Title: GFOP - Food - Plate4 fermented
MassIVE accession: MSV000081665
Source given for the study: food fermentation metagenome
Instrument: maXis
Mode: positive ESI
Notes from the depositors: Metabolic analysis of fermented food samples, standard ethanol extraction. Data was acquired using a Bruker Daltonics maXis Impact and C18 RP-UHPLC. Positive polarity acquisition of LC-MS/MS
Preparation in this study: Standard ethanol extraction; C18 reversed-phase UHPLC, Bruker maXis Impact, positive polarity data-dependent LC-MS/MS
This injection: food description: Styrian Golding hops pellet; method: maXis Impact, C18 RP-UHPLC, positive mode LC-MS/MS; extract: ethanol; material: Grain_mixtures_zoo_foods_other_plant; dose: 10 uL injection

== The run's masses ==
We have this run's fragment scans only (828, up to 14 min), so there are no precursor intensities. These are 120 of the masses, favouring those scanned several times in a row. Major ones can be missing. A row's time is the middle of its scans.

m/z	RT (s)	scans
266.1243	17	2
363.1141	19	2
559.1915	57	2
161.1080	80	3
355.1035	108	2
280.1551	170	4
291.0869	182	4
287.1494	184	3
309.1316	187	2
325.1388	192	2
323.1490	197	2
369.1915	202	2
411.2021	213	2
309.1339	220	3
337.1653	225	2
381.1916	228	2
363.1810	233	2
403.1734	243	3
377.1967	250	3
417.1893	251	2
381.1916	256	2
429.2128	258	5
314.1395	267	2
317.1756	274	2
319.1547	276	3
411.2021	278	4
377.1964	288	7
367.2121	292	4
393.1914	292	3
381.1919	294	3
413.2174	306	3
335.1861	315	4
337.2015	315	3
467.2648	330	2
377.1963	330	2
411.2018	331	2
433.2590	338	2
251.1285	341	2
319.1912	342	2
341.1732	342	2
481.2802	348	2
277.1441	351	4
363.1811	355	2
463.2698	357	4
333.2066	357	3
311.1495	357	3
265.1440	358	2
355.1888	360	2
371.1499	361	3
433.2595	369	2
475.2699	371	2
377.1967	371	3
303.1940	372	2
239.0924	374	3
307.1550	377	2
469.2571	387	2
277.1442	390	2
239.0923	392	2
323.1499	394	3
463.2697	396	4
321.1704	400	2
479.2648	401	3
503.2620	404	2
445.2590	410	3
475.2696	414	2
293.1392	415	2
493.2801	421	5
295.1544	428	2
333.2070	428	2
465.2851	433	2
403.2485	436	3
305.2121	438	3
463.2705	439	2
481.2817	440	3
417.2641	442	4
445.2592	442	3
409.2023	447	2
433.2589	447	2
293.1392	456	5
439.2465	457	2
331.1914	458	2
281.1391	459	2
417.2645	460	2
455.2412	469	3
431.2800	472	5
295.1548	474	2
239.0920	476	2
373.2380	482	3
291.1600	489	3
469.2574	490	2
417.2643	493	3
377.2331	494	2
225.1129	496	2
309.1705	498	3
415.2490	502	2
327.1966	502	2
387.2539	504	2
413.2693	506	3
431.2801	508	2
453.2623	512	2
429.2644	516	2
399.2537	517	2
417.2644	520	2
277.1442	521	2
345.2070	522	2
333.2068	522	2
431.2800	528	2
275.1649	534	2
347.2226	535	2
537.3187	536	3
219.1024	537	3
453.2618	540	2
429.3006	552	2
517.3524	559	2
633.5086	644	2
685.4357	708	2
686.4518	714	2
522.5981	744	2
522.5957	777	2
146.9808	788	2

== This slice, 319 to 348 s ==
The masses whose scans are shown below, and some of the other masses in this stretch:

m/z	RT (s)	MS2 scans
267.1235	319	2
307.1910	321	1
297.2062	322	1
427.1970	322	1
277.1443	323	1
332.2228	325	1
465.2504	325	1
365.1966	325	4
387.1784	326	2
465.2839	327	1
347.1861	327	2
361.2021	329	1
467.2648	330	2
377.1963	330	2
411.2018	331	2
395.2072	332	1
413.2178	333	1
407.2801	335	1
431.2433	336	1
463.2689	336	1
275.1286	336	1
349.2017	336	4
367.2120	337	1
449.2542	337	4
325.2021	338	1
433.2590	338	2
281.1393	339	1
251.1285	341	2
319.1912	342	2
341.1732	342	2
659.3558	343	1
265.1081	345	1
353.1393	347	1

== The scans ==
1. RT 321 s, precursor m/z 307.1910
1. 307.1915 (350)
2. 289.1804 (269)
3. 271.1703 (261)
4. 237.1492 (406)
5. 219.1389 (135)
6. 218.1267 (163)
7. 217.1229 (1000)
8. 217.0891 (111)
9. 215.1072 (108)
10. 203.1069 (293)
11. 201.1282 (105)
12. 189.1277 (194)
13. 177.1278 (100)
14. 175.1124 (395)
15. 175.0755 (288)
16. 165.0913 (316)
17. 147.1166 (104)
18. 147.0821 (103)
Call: Composition C18H27O4+; not identified further.
Assigned peaks:
  307.1915: C18H27O4+ (precursor)
  289.1804: C18H25O3+ loss of H2O
  271.1703: C18H23O2+ loss of 2 H2O
  237.1492: C14H21O3+ loss of C4H6O
  219.1389: C14H19O2+ loss of C4H8O2
  217.1229: C14H17O2+ loss of C4H10O2
  203.1069: C13H15O2+ loss of C5H12O2
  201.1282: C14H17O+ loss of C4H10O3
  189.1277: C13H17O+ loss of C5H10O3
  177.1278: C12H17O+ loss of C6H10O3
  175.1124: C12H15O+ loss of C6H12O3
  175.0755: C11H11O2+ loss of C7H16O2
  165.0913: C10H13O2+ loss of C8H14O2
  147.1166: C11H15+ loss of C7H12O4
  147.0821: C10H11O+ loss of C8H16O3

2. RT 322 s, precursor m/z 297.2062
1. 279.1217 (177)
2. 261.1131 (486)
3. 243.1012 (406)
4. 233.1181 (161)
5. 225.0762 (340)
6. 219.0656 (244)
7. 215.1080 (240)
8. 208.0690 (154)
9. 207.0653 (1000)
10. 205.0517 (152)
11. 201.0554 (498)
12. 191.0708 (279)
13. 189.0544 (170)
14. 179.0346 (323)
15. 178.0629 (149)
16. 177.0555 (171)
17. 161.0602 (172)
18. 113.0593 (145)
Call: Unknown.

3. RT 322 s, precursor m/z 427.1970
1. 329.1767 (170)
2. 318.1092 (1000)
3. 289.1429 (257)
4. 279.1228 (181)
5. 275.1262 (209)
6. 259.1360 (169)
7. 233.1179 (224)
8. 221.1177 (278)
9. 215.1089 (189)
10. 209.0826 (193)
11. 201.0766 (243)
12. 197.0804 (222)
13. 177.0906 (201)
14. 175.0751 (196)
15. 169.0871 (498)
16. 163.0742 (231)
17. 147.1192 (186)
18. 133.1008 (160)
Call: Not annotated.

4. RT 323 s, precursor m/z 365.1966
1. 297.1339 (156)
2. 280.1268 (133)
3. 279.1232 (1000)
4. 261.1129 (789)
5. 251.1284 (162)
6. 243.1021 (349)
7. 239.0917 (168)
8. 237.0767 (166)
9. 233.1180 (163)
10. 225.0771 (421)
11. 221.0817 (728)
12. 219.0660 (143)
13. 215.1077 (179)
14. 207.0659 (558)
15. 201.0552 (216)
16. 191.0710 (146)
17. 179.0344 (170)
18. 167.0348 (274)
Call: C20H29O6+; most likely C20H28O6 as [M+H]+. No structure assigned.
Assigned peaks:
  297.1339: C15H21O6+ loss of C5H8
  279.1232: C15H19O5+ loss of C5H10O
  261.1129: C15H17O4+ loss of C5H12O2
  251.1284: C14H19O4+ loss of C6H10O2
  239.0917: C12H15O5+ loss of C8H14O
  237.0767: C12H13O5+ loss of C8H16O
  233.1180: C14H17O3+ loss of C6H12O3
  225.0771: C11H13O5+ loss of C9H16O
  221.0817: C12H13O4+ loss of C8H16O2
  219.0660: C12H11O4+ loss of C8H18O2
  215.1077: C14H15O2+ loss of C6H14O4
  207.0659: C11H11O4+ loss of C9H18O2
  191.0710: C11H11O3+ loss of C9H18O3
  179.0344: C9H7O4+ loss of C11H22O2
  167.0348: C8H7O4+ loss of C12H22O2
Candidates for C20H28O6 [M+H]+, with the chance of each:
  CC(C)=CCC1(O)C(=O)C(C(=O)C(C)C)=C(O)C2=C1OC(C(C)(C)O)C2, p=36%
  CC(C)=CCC1(O)C(=O)C(C(=O)C(C)C)=C(O)C2=C1OC(C)(C)C(O)C2, p=5%
  none of these, p=59%

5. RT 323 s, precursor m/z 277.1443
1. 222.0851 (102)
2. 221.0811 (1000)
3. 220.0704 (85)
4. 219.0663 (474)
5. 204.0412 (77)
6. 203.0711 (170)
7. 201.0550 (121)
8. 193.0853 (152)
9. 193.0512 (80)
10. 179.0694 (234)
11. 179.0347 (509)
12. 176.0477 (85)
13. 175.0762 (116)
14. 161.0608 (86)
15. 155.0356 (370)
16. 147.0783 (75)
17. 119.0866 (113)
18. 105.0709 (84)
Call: C16H21O4+; most likely C16H20O4 as [M+H]+. No structure assigned.
Assigned peaks:
  221.0811: C12H13O4+ loss of C4H8
  219.0663: C12H11O4+ loss of C4H10
  203.0711: C12H11O3+ loss of C4H10O
  193.0512: C10H9O4+ loss of C6H12
  179.0347: C9H7O4+ loss of C7H14
  175.0762: C11H11O2+ loss of C5H10O2
  161.0608: C10H9O2+ loss of C6H12O2
  155.0356: C7H7O4+ loss of C9H14
  119.0866: C9H11+ loss of C7H10O4
  105.0709: C8H9+ loss of C8H12O4

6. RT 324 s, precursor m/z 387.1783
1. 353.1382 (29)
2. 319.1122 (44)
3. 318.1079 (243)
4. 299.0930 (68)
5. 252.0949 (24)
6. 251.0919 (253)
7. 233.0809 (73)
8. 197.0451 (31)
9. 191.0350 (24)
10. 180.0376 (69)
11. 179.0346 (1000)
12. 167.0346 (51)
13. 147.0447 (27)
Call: Ion formula probably C20H28NaO6+.
Assigned peaks:
  318.1079: C15H19NaO6+•
  251.0919: C13H15O5+ loss of C7H13NaO
  233.0809: C13H13O4+ loss of C7H15NaO2
  179.0346: C9H7O4+
  167.0346: C8H7O4+

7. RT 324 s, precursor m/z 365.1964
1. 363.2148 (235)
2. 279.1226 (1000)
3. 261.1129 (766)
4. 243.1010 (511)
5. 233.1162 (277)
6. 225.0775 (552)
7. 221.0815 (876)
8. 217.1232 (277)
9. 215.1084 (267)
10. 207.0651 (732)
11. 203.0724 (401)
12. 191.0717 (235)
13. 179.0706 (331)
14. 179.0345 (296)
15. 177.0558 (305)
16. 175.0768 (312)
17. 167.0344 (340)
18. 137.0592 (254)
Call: C20H29O6+; most likely C20H28O6 as [M+H]+. No structure assigned.
Assigned peaks:
  279.1226: C15H19O5+ loss of C5H10O
  261.1129: C15H17O4+ loss of C5H12O2
  225.0775: C11H13O5+ loss of C9H16O
  221.0815: C12H13O4+ loss of C8H16O2
  217.1232: C14H17O2+ loss of C6H12O4
  215.1084: C14H15O2+ loss of C6H14O4
  207.0651: C11H11O4+ loss of C9H18O2
  191.0717: C11H11O3+ loss of C9H18O3
  179.0706: C10H11O3+ loss of C10H18O3
  179.0345: C9H7O4+ loss of C11H22O2
  177.0558: C10H9O3+ loss of C10H20O3
  175.0768: C11H11O2+ loss of C9H18O4
  167.0344: C8H7O4+ loss of C12H22O2
Candidates for C20H28O6 [M+H]+, with the chance of each:
  CC(C)=CCC1(O)C(=O)C(C(=O)C(C)C)=C(O)C2=C1OC(C(C)(C)O)C2, p=36%
  CC(C)=CCC1(O)C(=O)C(C(=O)C(C)C)=C(O)C2=C1OC(C)(C)C(O)C2, p=5%
  none of these, p=59%

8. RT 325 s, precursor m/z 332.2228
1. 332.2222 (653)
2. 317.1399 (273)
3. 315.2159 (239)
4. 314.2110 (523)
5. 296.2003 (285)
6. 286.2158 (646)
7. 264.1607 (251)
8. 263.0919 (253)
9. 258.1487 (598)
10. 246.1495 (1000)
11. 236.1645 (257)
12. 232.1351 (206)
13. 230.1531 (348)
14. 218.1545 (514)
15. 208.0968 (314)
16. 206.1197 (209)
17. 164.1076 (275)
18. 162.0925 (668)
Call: Composition C20H30NO3+; not identified further.

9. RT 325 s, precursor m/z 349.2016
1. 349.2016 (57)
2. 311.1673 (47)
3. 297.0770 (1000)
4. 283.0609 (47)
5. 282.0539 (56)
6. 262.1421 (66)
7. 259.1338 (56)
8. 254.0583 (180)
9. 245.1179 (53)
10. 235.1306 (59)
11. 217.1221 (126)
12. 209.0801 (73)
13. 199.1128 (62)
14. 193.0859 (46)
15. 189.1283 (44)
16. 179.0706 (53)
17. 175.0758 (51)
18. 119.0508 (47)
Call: Ion formula probably C20H29O5+. Some main peaks are unassigned, so the spectrum may be mixed.

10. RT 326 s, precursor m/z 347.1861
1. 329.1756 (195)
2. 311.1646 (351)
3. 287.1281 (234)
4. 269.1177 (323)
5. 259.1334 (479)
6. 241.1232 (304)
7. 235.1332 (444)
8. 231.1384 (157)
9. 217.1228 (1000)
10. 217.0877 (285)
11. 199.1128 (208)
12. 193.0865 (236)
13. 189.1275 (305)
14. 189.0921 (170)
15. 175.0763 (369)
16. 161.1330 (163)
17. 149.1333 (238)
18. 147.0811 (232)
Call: Composition C20H27O5+; not identified further.
Assigned peaks:
  329.1756: C20H25O4+ loss of H2O
  311.1646: C20H23O3+ loss of 2 H2O
  287.1281: C17H19O4+ loss of C3H8O
  269.1177: C17H17O3+
  259.1334: C16H19O3+ loss of C4H8O2
  241.1232: C16H17O2+ loss of C4H10O3
  235.1332: C14H19O3+ loss of C6H8O2
  231.1384: C15H19O2+ loss of C5H8O3
  217.1228: C14H17O2+ loss of C6H10O3
  217.0877: C13H13O3+ loss of C7H14O2
  199.1128: C14H15O+ loss of C6H12O4
  193.0865: C11H13O3+ loss of C9H14O2
  189.1275: C13H17O+ loss of C7H10O4
  189.0921: C12H13O2+ loss of C8H14O3
  175.0763: C11H11O2+ loss of C9H16O3
  161.1330: C12H17+ loss of C8H10O5
  149.1333: C11H17+ loss of C9H10O5
  147.0811: C10H11O+

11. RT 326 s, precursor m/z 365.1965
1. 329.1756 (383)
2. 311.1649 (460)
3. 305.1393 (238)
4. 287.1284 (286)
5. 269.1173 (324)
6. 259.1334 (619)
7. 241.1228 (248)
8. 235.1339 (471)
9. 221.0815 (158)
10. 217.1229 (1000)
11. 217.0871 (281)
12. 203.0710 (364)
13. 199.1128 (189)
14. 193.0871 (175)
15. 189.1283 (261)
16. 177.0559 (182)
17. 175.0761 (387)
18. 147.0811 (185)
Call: C20H29O6+; most likely C20H28O6 as [M+H]+. No structure assigned.
Assigned peaks:
  329.1756: C20H25O4+ loss of 2 H2O
  311.1649: C20H23O3+ loss of 3 H2O
  305.1393: C17H21O5+ loss of C3H8O
  287.1284: C17H19O4+
  269.1173: C17H17O3+
  259.1334: C16H19O3+ loss of C4H10O3
  235.1339: C14H19O3+ loss of C6H10O3
  221.0815: C12H13O4+ loss of C8H16O2
  217.1229: C14H17O2+ loss of C6H12O4
  217.0871: C13H13O3+ loss of C7H16O3
  203.0710: C12H11O3+ loss of C8H18O3
  199.1128: C14H15O+ loss of C6H14O5
  193.0871: C11H13O3+ loss of C9H16O3
  189.1283: C13H17O+ loss of C7H12O5
  177.0559: C10H9O3+ loss of C10H20O3
  175.0761: C11H11O2+ loss of C9H18O4
  147.0811: C10H11O+
Candidates for C20H28O6 [M+H]+, with the chance of each:
  CC(C)C(=O)C1=C(O)C2(O)C(=O)CC3C(C)(C)C(C(C)(C)O)CC32C1=O, p=19%
  none of these, p=81%

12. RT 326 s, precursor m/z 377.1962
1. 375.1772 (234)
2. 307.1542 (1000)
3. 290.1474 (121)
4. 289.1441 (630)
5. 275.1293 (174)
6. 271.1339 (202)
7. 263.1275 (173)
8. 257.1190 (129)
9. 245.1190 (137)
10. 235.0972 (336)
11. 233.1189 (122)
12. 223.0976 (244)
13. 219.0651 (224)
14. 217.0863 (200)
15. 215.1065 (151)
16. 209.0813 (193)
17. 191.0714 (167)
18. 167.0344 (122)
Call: Ion formula probably C21H29O6+.
Assigned peaks:
  307.1542: C17H23O5+ loss of C4H6O
  289.1441: C17H21O4+ loss of C4H8O2
  275.1293: C16H19O4+ loss of C5H10O2
  271.1339: C17H19O3+ loss of C4H10O3
  257.1190: C16H17O3+ loss of C5H12O3
  245.1190: C15H17O3+ loss of C6H12O3
  235.0972: C13H15O4+ loss of C8H14O2
  233.1189: C14H17O3+ loss of C7H12O3
  223.0976: C12H15O4+ loss of C9H14O2
  219.0651: C12H11O4+ loss of C9H18O2
  217.0863: C13H13O3+ loss of C8H16O3
  209.0813: C11H13O4+ loss of C10H16O2
  191.0714: C11H11O3+ loss of C10H18O3
  167.0344: C8H7O4+

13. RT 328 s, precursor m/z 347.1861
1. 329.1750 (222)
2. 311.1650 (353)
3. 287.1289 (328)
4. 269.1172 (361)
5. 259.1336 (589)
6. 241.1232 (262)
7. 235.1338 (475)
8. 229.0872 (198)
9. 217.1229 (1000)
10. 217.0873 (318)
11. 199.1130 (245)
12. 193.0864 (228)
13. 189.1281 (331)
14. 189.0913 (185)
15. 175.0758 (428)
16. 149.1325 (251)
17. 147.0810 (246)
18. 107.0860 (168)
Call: Composition C20H27O5+; not identified further.
Assigned peaks:
  329.1750: C20H25O4+ loss of H2O
  311.1650: C20H23O3+ loss of 2 H2O
  287.1289: C17H19O4+ loss of C3H8O
  269.1172: C17H17O3+
  259.1336: C16H19O3+ loss of C4H8O2
  241.1232: C16H17O2+ loss of C4H10O3
  235.1338: C14H19O3+ loss of C6H8O2
  229.0872: C14H13O3+ loss of C6H14O2
  217.1229: C14H17O2+ loss of C6H10O3
  217.0873: C13H13O3+ loss of C7H14O2
  199.1130: C14H15O+ loss of C6H12O4
  193.0864: C11H13O3+ loss of C9H14O2
  189.1281: C13H17O+ loss of C7H10O4
  189.0913: C12H13O2+ loss of C8H14O3
  175.0758: C11H11O2+ loss of C9H16O3
  149.1325: C11H17+ loss of C9H10O5
  147.0810: C10H11O+
  107.0860: C8H11+

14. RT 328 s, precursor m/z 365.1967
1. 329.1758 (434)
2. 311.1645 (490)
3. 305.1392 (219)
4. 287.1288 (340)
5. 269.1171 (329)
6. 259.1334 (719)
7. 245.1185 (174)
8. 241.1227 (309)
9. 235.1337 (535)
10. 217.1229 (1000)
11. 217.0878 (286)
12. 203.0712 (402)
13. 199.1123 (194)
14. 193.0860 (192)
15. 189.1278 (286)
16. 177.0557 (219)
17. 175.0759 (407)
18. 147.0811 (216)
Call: C20H29O6+; most likely C20H28O6 as [M+H]+. No structure assigned.
Assigned peaks:
  329.1758: C20H25O4+ loss of 2 H2O
  311.1645: C20H23O3+ loss of 3 H2O
  305.1392: C17H21O5+ loss of C3H8O
  287.1288: C17H19O4+
  269.1171: C17H17O3+
  259.1334: C16H19O3+ loss of C4H10O3
  245.1185: C15H17O3+ loss of C5H12O3
  235.1337: C14H19O3+ loss of C6H10O3
  217.1229: C14H17O2+ loss of C6H12O4
  217.0878: C13H13O3+ loss of C7H16O3
  203.0712: C12H11O3+ loss of C8H18O3
  199.1123: C14H15O+ loss of C6H14O5
  193.0860: C11H13O3+ loss of C9H16O3
  189.1278: C13H17O+ loss of C7H12O5
  177.0557: C10H9O3+ loss of C10H20O3
  175.0759: C11H11O2+ loss of C9H18O4
  147.0811: C10H11O+
Candidates for C20H28O6 [M+H]+, with the chance of each:
  CC(C)C(=O)C1=C(O)C2(O)C(=O)CC3C(C)(C)C(C(C)(C)O)CC32C1=O, p=19%
  none of these, p=81%

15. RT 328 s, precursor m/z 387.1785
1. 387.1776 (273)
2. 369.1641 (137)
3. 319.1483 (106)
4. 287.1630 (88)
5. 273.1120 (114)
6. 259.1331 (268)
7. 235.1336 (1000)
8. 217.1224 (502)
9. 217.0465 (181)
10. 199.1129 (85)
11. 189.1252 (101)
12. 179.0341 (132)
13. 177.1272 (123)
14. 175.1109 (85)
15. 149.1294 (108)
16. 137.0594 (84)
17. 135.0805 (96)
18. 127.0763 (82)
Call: Ion formula probably C20H28NaO6+.
Assigned peaks:
  387.1776: C20H28NaO6+ (precursor)
  287.1630: C16H24NaO3+ loss of C4H4O3
  273.1120: C14H18NaO4+ loss of C6H10O2
  235.1336: C14H19O3+ loss of C6H9NaO3
  217.1224: C14H17O2+ loss of C6H11NaO4
  199.1129: C14H15O+ loss of C6H13NaO5
  189.1252: C11H18NaO+ loss of C9H10O5
  179.0341: C9H7O4+
  175.1109: C10H16NaO+
  135.0805: C9H11O+
  127.0763: C7H11O2+

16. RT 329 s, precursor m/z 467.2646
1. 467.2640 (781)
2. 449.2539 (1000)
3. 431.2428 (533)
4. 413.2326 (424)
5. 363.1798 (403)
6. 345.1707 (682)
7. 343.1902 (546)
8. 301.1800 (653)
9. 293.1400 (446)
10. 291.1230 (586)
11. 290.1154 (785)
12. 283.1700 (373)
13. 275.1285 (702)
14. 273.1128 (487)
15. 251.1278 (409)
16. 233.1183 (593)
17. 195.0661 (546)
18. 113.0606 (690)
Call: C25H39O8+; most likely C25H38O8 as [M+H]+. No structure assigned.
Assigned peaks:
  467.2640: C25H39O8+ (precursor)
  449.2539: C25H37O7+ loss of H2O
  431.2428: C25H35O6+ loss of 2 H2O
  413.2326: C25H33O5+ loss of 3 H2O
  301.1800: C19H25O3+ loss of C6H14O5
  293.1400: C16H21O5+ loss of C9H18O3
  291.1230: C16H19O5+ loss of C9H20O3
  290.1154: C16H18O5+•
  275.1285: C16H19O4+ loss of C9H20O4
  251.1278: C14H19O4+
  233.1183: C14H17O3+
  195.0661: C10H11O4+
  113.0606: C6H9O2+

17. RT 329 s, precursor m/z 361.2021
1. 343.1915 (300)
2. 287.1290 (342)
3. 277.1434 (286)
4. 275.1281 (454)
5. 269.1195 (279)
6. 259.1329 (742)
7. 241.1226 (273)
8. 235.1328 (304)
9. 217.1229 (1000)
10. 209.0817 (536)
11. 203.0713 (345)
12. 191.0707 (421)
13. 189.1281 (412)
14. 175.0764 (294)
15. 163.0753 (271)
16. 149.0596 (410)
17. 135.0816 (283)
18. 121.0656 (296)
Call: Composition C21H29O5+; not identified further.
Assigned peaks:
  343.1915: C21H27O4+ loss of H2O
  287.1290: C17H19O4+ loss of C4H10O
  277.1434: C16H21O4+ loss of C5H8O
  275.1281: C16H19O4+ loss of C5H10O
  259.1329: C16H19O3+ loss of C5H10O2
  241.1226: C16H17O2+ loss of C5H12O3
  235.1328: C14H19O3+ loss of C7H10O2
  217.1229: C14H17O2+ loss of C7H12O3
  209.0817: C11H13O4+ loss of C10H16O
  203.0713: C12H11O3+ loss of C9H18O2
  191.0707: C11H11O3+ loss of C10H18O2
  189.1281: C13H17O+ loss of C8H12O4
  175.0764: C11H11O2+ loss of C10H18O3
  163.0753: C10H11O2+ loss of C11H18O3
  149.0596: C9H9O2+
  135.0816: C9H11O+
  121.0656: C8H9O+

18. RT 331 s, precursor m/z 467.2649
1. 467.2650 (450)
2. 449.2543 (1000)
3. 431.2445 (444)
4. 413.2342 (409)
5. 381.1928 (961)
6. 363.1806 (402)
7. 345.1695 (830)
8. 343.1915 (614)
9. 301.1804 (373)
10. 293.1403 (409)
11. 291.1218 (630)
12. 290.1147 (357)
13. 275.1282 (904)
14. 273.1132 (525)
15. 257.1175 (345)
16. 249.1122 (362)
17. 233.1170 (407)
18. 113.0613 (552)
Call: C25H39O8+; most likely C25H38O8 as [M+H]+. No structure assigned.
Assigned peaks:
  467.2650: C25H39O8+ (precursor)
  449.2543: C25H37O7+ loss of H2O
  431.2445: C25H35O6+ loss of 2 H2O
  413.2342: C25H33O5+ loss of 3 H2O
  381.1928: C20H29O7+ loss of C5H10O
  363.1806: C20H27O6+ loss of C5H12O2
  301.1804: C19H25O3+ loss of C6H14O5
  293.1403: C16H21O5+ loss of C9H18O3
  275.1282: C16H19O4+ loss of C9H20O4
  249.1122: C14H17O4+

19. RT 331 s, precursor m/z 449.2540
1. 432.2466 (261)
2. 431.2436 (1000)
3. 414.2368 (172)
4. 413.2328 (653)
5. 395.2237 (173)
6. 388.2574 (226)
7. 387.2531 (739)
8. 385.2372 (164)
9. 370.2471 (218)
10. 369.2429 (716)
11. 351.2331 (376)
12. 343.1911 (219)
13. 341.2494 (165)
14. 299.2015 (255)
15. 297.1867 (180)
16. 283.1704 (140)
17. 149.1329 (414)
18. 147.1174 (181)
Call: Composition C25H37O7+; not identified further.
Assigned peaks:
  431.2436: C25H35O6+ loss of H2O
  413.2328: C25H33O5+ loss of 2 H2O
  395.2237: C25H31O4+ loss of 3 H2O
  387.2531: C24H35O4+ loss of CH2O3
  385.2372: C24H33O4+ loss of CH2O2 + H2O
  369.2429: C24H33O3+ loss of CH4O4
  351.2331: C24H31O2+
  343.1911: C21H27O4+ loss of C4H10O3
  341.2494: C23H33O2+ loss of C2H4O5
  299.2015: C20H27O2+ loss of C5H10O5
  297.1867: C20H25O2+ loss of C5H12O5
  283.1704: C19H23O2+ loss of C6H14O5
  149.1329: C11H17+
  147.1174: C11H15+

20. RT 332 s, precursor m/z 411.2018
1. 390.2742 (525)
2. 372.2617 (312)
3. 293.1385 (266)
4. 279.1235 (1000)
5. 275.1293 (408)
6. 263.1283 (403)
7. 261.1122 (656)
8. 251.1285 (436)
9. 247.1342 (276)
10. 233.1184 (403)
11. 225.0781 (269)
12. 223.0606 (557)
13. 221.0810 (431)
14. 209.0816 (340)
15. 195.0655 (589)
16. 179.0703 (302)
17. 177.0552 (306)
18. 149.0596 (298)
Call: Ion formula probably C21H31O8+.
Assigned peaks:
  293.1385: C16H21O5+ loss of C5H10O3
  279.1235: C15H19O5+ loss of C6H12O3
  275.1293: C16H19O4+ loss of C5H12O4
  263.1283: C15H19O4+ loss of C6H12O4
  261.1122: C15H17O4+ loss of C6H14O4
  251.1285: C14H19O4+ loss of C7H12O4
  247.1342: C15H19O3+ loss of C6H12O5
  233.1184: C14H17O3+ loss of C7H14O5
  223.0606: C11H11O5+ loss of C10H20O3
  221.0810: C12H13O4+ loss of C9H18O4
  209.0816: C11H13O4+
  195.0655: C10H11O4+
  179.0703: C10H11O3+
  177.0552: C10H9O3+
  149.0596: C9H9O2+
Candidates for C21H30O8 [M+H]+, with the chance of each:
  C=C1C(=O)OC2CC(CO)C3(O)CC(OC)C(C)(CC(OC(=O)C(C)=CC)C12)O3, p=14%
  C=C1C(=O)OC2CC(CO)C3(OC)CC(O)C(C)(CC(OC(=O)C(C)=CC)C12)O3, p=4%
  none of these, p=82%

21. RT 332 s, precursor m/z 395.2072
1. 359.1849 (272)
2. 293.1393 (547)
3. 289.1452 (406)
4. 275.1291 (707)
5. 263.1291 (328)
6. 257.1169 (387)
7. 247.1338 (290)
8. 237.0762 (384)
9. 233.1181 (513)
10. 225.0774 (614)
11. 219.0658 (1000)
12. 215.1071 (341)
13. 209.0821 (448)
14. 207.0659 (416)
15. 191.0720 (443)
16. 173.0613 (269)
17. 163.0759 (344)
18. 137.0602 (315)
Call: C21H31O7+; most likely C21H30O7 as [M+H]+. No structure assigned.
Assigned peaks:
  293.1393: C16H21O5+ loss of C5H10O2
  289.1452: C17H21O4+ loss of C4H10O3
  275.1291: C16H19O4+ loss of C5H12O3
  263.1291: C15H19O4+ loss of C6H12O3
  247.1338: C15H19O3+ loss of C6H12O4
  237.0762: C12H13O5+ loss of C9H18O2
  233.1181: C14H17O3+ loss of C7H14O4
  225.0774: C11H13O5+ loss of C10H18O2
  219.0658: C12H11O4+ loss of C9H20O3
  215.1071: C14H15O2+ loss of C7H16O5
  209.0821: C11H13O4+ loss of C10H18O3
  207.0659: C11H11O4+ loss of C10H20O3
  191.0720: C11H11O3+
  173.0613: C11H9O2+
  163.0759: C10H11O2+
  137.0602: C8H9O2+

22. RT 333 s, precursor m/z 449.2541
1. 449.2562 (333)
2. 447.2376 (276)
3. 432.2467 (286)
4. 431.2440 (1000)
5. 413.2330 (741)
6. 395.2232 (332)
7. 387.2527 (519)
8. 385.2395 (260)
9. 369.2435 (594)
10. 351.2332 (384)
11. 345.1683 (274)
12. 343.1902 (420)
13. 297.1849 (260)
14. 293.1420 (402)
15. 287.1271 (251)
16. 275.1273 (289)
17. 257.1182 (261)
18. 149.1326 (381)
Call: Composition C25H37O7+; not identified further.
Assigned peaks:
  449.2562: C25H37O7+ (precursor)
  431.2440: C25H35O6+ loss of H2O
  413.2330: C25H33O5+ loss of 2 H2O
  395.2232: C25H31O4+ loss of 3 H2O
  385.2395: C24H33O4+ loss of CH2O2 + H2O
  369.2435: C24H33O3+ loss of CH4O4
  351.2332: C24H31O2+
  297.1849: C20H25O2+ loss of C5H12O5
  257.1182: C16H17O3+ loss of C9H20O4
  149.1326: C11H17+

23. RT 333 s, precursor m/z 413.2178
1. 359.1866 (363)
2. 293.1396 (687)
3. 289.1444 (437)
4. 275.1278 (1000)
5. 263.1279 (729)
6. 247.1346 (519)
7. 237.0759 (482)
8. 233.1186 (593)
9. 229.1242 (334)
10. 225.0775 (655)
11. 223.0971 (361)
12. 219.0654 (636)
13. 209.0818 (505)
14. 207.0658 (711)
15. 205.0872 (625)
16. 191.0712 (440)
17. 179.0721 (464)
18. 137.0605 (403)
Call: Ion formula probably C21H33O8+.
Assigned peaks:
  359.1866: C21H27O5+ loss of 3 H2O
  293.1396: C16H21O5+ loss of C5H12O3
  263.1279: C15H19O4+ loss of C6H14O4
  247.1346: C15H19O3+ loss of C6H14O5
  237.0759: C12H13O5+ loss of C9H20O3
  233.1186: C14H17O3+ loss of C7H16O5
  225.0775: C11H13O5+ loss of C10H20O3
  223.0971: C12H15O4+ loss of C9H18O4
  219.0654: C12H11O4+
  209.0818: C11H13O4+
  207.0658: C11H11O4+
  205.0872: C12H13O3+
  191.0712: C11H11O3+
  179.0721: C10H11O3+
  137.0605: C8H9O2+

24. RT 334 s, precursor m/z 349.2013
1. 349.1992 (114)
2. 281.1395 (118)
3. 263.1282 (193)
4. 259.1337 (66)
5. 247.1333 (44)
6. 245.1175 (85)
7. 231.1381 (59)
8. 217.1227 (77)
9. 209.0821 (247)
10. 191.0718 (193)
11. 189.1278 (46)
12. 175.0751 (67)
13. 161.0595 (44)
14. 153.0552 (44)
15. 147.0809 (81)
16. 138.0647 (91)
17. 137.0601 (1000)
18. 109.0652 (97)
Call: C20H29O5+; most likely C20H28O5 as [M+H]+. No structure assigned.
Assigned peaks:
  349.1992: C20H29O5+ (precursor)
  281.1395: C15H21O5+ loss of C5H8
  263.1282: C15H19O4+ loss of C5H10O
  259.1337: C16H19O3+ loss of C4H10O2
  247.1333: C15H19O3+ loss of C5H10O2
  245.1175: C15H17O3+ loss of C5H12O2
  231.1381: C15H19O2+ loss of C5H10O3
  217.1227: C14H17O2+ loss of C6H12O3
  209.0821: C11H13O4+ loss of C9H16O
  191.0718: C11H11O3+ loss of C9H18O2
  189.1278: C13H17O+ loss of C7H12O4
  161.0595: C10H9O2+ loss of C10H20O3
  153.0552: C8H9O3+ loss of C12H20O2
  147.0809: C10H11O+
  137.0601: C8H9O2+
  109.0652: C7H9O+
Candidates for C20H28O5 [M+H]+, with the chance of each:
  Isocohumulone, CC(C)=CCC(=O)C1(O)C(O)=C(C(=O)C(C)C)C(=O)C1CC=C(C)C, p=18%
  none of these, p=82%

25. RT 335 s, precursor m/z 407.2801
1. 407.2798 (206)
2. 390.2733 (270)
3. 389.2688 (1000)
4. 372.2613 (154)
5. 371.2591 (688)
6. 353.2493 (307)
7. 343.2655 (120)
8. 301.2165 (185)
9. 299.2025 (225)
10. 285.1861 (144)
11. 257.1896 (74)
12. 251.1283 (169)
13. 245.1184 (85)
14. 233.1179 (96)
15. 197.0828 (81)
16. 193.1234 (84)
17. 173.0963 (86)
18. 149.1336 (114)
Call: Composition C24H39O5+; not identified further.
Assigned peaks:
  407.2798: C24H39O5+ (precursor)
  389.2688: C24H37O4+ loss of H2O
  371.2591: C24H35O3+ loss of 2 H2O
  353.2493: C24H33O2+ loss of 3 H2O
  343.2655: C23H35O2+ loss of CH2O2 + H2O
  301.2165: C20H29O2+ loss of C4H10O3
  251.1283: C14H19O4+ loss of C10H20O
  233.1179: C14H17O3+ loss of C10H22O2
  197.0828: C10H13O4+
  193.1234: C12H17O2+
  173.0963: C12H13O+
  149.1336: C11H17+

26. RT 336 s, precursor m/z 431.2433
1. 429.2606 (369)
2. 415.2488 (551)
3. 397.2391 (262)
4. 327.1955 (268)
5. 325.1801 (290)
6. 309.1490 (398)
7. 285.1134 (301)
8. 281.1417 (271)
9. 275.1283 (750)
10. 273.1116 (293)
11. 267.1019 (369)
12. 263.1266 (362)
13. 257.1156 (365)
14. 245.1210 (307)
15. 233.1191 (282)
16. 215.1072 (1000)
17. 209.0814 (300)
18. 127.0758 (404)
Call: Ion formula probably C25H35O6+.

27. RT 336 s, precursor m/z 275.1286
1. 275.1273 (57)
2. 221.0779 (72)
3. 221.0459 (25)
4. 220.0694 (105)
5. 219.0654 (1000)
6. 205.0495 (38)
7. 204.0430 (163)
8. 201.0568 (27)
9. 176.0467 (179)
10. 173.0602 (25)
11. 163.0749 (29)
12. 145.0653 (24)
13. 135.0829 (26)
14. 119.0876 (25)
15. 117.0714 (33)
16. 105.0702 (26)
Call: Tentatively O-Methylcedrelopsin, COc1cc2ccc(=O)oc2c(CC=C(C)C)c1OC or a related isomer (C16H18O4, [M+H]+).
Assigned peaks:
  275.1273: C16H19O4+ (precursor)
  219.0654: C12H11O4+ loss of C4H8
  204.0430: C11H8O4+•
  176.0467: C10H8O3+•

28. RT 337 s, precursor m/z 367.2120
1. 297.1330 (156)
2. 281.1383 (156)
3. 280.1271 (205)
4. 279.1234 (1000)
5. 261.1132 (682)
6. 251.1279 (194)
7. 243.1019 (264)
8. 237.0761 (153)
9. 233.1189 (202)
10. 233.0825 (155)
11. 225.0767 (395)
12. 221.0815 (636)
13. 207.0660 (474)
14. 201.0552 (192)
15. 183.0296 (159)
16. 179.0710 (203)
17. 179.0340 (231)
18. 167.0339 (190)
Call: C20H31O6+; most likely C20H30O6 as [M+H]+. No structure assigned.
Assigned peaks:
  281.1383: C15H21O5+ loss of C5H10O
  279.1234: C15H19O5+ loss of C5H12O
  251.1279: C14H19O4+ loss of C6H12O2
  237.0761: C12H13O5+ loss of C8H18O
  233.1189: C14H17O3+ loss of C6H14O3
  225.0767: C11H13O5+ loss of C9H18O
  221.0815: C12H13O4+ loss of C8H18O2
  207.0660: C11H11O4+ loss of C9H20O2
  201.0552: C12H9O3+
  183.0296: C8H7O5+ loss of C12H24O
  179.0710: C10H11O3+ loss of C10H20O3
  179.0340: C9H7O4+ loss of C11H24O2
  167.0339: C8H7O4+

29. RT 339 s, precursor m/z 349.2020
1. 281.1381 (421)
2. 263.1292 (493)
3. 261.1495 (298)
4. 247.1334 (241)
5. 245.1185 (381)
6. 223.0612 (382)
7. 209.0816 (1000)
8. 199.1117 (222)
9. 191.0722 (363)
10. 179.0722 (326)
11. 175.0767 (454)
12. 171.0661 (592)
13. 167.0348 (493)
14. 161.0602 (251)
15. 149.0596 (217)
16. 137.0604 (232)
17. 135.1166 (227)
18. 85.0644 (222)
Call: Composition C20H29O5+; not identified further.
Assigned peaks:
  263.1292: C15H19O4+ loss of C5H10O
  261.1495: C16H21O3+ loss of C4H8O2
  247.1334: C15H19O3+ loss of C5H10O2
  245.1185: C15H17O3+ loss of C5H12O2
  223.0612: C11H11O5+ loss of C9H18
  209.0816: C11H13O4+ loss of C9H16O
  199.1117: C14H15O+ loss of C6H14O4
  191.0722: C11H11O3+ loss of C9H18O2
  175.0767: C11H11O2+ loss of C9H18O3
  171.0661: C8H11O4+ loss of C12H18O
  167.0348: C8H7O4+ loss of C12H22O
  161.0602: C10H9O2+ loss of C10H20O3
  149.0596: C9H9O2+
  137.0604: C8H9O2+
  135.1166: C10H15+
  85.0644: C5H9O+

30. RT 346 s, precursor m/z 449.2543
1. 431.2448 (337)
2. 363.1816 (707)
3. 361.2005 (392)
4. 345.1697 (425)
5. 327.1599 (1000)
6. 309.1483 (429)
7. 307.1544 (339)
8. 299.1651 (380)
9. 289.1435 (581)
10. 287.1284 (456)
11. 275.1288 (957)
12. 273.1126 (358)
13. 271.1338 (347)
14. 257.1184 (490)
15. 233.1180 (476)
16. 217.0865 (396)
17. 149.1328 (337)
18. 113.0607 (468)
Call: Ion formula probably C25H37O7+.
Assigned peaks:
  431.2448: C25H35O6+ loss of H2O
  363.1816: C20H27O6+ loss of C5H10O
  345.1697: C20H25O5+ loss of C5H12O2
  307.1544: C17H23O5+ loss of C8H14O2
  299.1651: C19H23O3+ loss of C6H14O4
  289.1435: C17H21O4+ loss of C8H16O3
  287.1284: C17H19O4+ loss of C8H18O3
  275.1288: C16H19O4+ loss of C9H18O3
  273.1126: C16H17O4+ loss of C9H20O3
  271.1338: C17H19O3+ loss of C8H18O4
  257.1184: C16H17O3+ loss of C9H20O4
  233.1180: C14H17O3+
  217.0865: C13H13O3+
  149.1328: C11H17+
  113.0607: C6H9O2+

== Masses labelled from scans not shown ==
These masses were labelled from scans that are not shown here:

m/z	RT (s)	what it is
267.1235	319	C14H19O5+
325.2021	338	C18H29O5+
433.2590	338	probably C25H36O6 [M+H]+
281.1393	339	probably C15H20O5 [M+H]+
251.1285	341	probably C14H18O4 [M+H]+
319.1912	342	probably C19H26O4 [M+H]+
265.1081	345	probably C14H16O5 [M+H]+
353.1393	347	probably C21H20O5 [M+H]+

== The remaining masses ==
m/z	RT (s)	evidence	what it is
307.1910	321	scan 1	C18H27O4+
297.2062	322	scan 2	unassigned
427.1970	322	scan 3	unassigned
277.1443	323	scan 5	probably C16H20O4 [M+H]+
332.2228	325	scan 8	probably C20H30NO3+
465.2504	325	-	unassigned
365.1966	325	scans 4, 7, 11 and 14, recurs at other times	probably C20H28O6 [M+H]+ (perhaps background, or a peak's tail)
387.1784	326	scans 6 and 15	tentatively C20H28NaO6+
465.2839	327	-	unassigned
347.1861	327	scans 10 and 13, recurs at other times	C20H27O5+ (perhaps background, or a peak's tail)
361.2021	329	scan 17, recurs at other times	C21H29O5+ (perhaps background, or a peak's tail)
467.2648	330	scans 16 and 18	probably C25H38O8 [M+H]+
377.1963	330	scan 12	tentatively C21H29O6+
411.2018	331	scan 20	tentatively C21H31O8+
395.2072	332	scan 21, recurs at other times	probably C21H30O7 [M+H]+ (perhaps background, or a peak's tail)
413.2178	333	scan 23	tentatively C21H33O8+
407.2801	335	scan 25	C24H39O5+
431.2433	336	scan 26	tentatively C25H35O6+
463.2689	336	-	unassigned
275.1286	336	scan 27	tentatively O-Methylcedrelopsin or an isomer, C16H18O4 [M+H]+
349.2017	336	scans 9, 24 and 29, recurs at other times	probably C20H28O5 [M+H]+ (perhaps background, or a peak's tail)
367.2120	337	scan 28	probably C20H30O6 [M+H]+
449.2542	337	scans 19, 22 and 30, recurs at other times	C25H37O7+ (perhaps background, or a peak's tail)
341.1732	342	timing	probably [M+Na]+ of the molecule that gives 319.1912 (C19H26O4)
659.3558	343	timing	probably [2M+Na]+ of the molecule that gives 319.1912 (C19H26O4)

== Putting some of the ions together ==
- At 342 s, 3 masses probably come from one molecule, C19H26O4: 319.1912 [M+H]+, 341.1732 [M+Na]+ and 659.3558 [2M+Na]+.